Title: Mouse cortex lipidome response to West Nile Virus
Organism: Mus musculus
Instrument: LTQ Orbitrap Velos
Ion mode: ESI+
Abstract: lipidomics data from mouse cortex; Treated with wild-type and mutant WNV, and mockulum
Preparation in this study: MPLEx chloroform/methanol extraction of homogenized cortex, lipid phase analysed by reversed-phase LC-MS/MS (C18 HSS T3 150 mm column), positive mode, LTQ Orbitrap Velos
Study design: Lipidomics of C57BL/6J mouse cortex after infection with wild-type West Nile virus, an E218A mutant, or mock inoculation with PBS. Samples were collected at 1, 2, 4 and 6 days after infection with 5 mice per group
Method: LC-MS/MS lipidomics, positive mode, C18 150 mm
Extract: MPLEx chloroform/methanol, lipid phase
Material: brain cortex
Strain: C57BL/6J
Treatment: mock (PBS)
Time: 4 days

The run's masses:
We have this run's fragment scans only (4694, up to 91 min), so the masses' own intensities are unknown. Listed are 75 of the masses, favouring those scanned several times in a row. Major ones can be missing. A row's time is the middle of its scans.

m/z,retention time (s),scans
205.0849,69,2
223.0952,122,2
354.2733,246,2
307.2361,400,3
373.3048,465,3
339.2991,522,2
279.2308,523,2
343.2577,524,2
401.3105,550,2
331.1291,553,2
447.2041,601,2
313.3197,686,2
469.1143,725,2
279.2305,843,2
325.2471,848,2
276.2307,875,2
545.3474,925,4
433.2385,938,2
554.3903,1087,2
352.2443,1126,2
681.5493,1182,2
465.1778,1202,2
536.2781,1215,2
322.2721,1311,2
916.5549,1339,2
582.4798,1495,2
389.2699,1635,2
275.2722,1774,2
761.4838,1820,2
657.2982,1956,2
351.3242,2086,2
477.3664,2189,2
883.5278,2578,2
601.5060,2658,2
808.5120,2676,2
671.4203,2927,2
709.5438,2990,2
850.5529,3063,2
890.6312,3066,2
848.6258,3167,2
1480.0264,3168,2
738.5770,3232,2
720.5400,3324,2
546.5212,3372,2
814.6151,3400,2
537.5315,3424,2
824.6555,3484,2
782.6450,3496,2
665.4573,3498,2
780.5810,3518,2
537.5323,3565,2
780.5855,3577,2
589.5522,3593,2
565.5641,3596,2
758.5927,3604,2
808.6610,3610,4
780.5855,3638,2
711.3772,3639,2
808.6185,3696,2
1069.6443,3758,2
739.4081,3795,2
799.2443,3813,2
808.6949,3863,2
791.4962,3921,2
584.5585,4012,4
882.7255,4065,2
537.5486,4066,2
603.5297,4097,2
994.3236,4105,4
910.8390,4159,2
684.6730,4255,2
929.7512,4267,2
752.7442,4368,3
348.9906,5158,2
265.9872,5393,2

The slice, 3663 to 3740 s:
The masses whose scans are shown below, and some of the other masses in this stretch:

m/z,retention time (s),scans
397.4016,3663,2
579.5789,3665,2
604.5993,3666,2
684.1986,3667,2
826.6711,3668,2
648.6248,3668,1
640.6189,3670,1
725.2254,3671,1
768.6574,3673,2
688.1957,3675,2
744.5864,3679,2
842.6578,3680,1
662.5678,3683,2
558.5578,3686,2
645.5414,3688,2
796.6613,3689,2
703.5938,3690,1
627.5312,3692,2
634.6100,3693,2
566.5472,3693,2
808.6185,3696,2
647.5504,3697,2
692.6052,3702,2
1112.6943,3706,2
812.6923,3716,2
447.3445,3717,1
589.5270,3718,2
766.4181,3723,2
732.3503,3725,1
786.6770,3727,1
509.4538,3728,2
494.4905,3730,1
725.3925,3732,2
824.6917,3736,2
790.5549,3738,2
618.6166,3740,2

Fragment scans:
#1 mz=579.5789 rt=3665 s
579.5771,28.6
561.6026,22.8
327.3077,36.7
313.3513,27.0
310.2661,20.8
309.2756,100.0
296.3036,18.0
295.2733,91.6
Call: Ion formula C37H75N2O2+; adduct and structure open. This scan alone may not settle the call. Some main peaks are unassigned, so the spectrum may be mixed.

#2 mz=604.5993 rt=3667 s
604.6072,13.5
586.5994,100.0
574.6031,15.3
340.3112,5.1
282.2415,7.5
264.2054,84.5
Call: Ion formula C40H78NO2+; adduct and structure open. This scan alone may not settle the call. Some main peaks are unassigned, so the spectrum may be mixed.

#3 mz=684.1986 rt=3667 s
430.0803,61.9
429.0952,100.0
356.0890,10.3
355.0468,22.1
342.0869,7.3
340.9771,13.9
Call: Likely siloxane background ion. This scan alone may not settle the call.

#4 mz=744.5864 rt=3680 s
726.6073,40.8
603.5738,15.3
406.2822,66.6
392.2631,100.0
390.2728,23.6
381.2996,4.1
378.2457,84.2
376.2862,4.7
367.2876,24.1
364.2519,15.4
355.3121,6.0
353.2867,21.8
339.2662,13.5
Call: Best ion formula, uncertain: C42H83NO7P+.
Fragment ions: 381.2996 C23H41O4+; 367.2876 C25H37NO+•

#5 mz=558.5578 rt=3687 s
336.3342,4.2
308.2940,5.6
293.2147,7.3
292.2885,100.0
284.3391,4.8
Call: Ion formula C38H72NO+; adduct and structure open. This scan alone may not settle the call.

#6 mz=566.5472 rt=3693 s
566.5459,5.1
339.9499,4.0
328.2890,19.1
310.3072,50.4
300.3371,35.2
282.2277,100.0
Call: Best ion formula, uncertain: C36H72NO3+. This scan alone may not settle the call. Some main peaks are unassigned, so the spectrum may be mixed.

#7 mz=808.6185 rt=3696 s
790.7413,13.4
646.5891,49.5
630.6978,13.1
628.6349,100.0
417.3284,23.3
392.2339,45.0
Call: Best ion formula, uncertain: C47H87NO7P+. This scan alone may not settle the call.
Fragment ions: 628.6349 C43H82NO+; 392.2339 C22H35NO3P+

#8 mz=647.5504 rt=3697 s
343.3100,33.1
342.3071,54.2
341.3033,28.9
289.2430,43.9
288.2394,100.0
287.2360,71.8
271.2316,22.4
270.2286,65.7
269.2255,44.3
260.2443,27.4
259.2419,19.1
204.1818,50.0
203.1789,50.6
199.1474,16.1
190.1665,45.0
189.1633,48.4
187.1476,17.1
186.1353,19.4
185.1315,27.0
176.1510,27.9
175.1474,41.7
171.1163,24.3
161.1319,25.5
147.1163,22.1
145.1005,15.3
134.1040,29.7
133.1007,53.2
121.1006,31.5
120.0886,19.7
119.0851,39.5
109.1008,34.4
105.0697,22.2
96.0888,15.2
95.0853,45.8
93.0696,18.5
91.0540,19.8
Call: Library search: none. Formula: undetermined. By mass alone: 171.1163 C13H15+, 161.1319 C12H17+, 147.1163 C11H15+, 145.1005 C11H13+, 133.1007 C10H13+, 121.1006 C9H13+, 119.0851 C9H11+, 109.1008 C8H13+, 105.0697 C8H9+, 95.0853 C7H11+, 93.0696 C7H9+, 91.0540 C7H7+.

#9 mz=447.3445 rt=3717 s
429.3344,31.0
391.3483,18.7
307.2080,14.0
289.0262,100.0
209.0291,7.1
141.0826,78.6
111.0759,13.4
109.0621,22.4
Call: Best ion formula, uncertain: C28H47O4+. Some main peaks are unassigned, so the spectrum may be mixed.

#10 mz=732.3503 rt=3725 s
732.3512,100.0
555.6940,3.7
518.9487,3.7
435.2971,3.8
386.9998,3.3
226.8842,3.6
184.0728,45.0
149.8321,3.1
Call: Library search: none. Tentative formulas, best first: C45H50NO8+, score 0.15.

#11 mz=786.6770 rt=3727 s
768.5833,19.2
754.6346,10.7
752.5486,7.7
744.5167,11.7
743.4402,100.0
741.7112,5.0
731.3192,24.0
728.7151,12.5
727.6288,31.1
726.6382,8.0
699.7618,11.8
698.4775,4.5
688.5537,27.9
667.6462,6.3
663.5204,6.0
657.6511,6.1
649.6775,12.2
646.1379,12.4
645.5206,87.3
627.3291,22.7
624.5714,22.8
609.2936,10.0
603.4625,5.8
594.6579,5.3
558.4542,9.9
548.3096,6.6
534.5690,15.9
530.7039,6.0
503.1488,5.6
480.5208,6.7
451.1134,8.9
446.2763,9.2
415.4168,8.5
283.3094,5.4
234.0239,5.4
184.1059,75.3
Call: Best ion formula, uncertain: C46H92NO8+. This scan alone may not settle the call.

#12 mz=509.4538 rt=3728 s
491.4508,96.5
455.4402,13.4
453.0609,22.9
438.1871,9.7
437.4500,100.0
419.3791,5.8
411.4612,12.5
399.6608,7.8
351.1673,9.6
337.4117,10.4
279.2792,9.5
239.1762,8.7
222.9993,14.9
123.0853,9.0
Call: Best ion formula, uncertain: C32H61O4+. This scan alone may not settle the call. Some main peaks are unassigned, so the spectrum may be mixed.

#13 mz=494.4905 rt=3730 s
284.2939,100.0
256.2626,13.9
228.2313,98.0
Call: Ion formula C32H64NO2+; adduct and structure open.
Chance of each structure for C32H63NO2 [M+H]+: CCCCCCCCCCCCCCCCCC(=O)NC(=O)CCCCCCCCCCCCC (in silico) 0.07; CCCCCCCCCCCCCC=CC(O)C(C)NC(=O)CCCCCCCCCCCCC (in silico) 0.06; not listed 0.87
Fragment ions: 284.2939 C18H38NO+; 256.2626 C16H34NO+; 228.2313 C14H30NO+

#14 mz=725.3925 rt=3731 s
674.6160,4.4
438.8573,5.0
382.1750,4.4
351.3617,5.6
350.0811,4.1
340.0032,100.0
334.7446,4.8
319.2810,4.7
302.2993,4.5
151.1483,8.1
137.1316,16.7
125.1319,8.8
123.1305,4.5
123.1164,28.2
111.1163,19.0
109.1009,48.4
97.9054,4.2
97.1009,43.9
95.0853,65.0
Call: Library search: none. Formula: undetermined. By mass alone: 151.1483 C11H19+, 137.1316 C10H17+, 125.1319 C9H17+, 123.1164 C9H15+, 111.1163 C8H15+, 109.1009 C8H13+, 97.1009 C7H13+, 95.0853 C7H11+.

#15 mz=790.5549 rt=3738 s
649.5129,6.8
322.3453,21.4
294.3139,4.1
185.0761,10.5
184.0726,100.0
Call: Ion C42H81NO10P+, likely [M+H]+ of C42H80NO10P; structure open. This scan alone may not settle the call.
Fragment ions: 649.5129 C36H74O7P+; 322.3453 C22H44N+; 294.3139 C20H40N+; 184.0726 C5H15NO4P+

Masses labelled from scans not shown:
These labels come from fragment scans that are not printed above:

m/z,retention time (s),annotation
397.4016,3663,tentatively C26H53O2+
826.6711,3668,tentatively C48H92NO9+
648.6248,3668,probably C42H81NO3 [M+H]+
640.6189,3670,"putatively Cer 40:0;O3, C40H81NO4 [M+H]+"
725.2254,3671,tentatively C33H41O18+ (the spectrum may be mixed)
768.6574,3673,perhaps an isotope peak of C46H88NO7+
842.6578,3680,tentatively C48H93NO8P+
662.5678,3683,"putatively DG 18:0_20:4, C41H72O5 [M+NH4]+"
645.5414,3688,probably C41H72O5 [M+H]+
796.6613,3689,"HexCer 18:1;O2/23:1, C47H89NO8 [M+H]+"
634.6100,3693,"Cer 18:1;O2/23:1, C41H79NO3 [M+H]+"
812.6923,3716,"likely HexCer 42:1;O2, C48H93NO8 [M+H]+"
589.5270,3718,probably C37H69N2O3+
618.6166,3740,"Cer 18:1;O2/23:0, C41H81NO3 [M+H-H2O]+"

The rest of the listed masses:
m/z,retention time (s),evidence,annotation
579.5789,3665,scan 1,probably C37H75N2O2+ (the spectrum may be mixed)
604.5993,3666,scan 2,probably C40H78NO2+ (the spectrum may be mixed)
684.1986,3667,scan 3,probably a siloxane background ion
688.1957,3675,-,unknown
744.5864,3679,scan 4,tentatively C42H83NO7P+
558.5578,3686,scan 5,probably C38H72NO+
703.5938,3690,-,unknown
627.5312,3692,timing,probably [M+H-H2O]+ of the molecule that gives 645.5414 (C41H72O5)
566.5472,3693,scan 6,tentatively C36H72NO3+ (the spectrum may be mixed)
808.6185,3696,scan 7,tentatively C47H87NO7P+
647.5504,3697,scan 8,unknown
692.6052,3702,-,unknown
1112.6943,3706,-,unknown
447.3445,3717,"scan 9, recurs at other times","tentatively C28H47O4+ (the spectrum may be mixed) (perhaps background, or a peak's tail)"
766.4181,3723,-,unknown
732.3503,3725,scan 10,unknown
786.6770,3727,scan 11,tentatively C46H92NO8+
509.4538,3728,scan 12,tentatively C32H61O4+ (the spectrum may be mixed)
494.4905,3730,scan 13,C32H64NO2+
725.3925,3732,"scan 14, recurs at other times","unknown (perhaps background, or a peak's tail)"
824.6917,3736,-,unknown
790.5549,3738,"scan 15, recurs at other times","probably C42H80NO10P [M+H]+ (perhaps background, or a peak's tail)"

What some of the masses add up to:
- At 3688 s, 2 masses probably come from one molecule, C41H72O5: 645.5414 [M+H]+ and 627.5312 [M+H-H2O]+.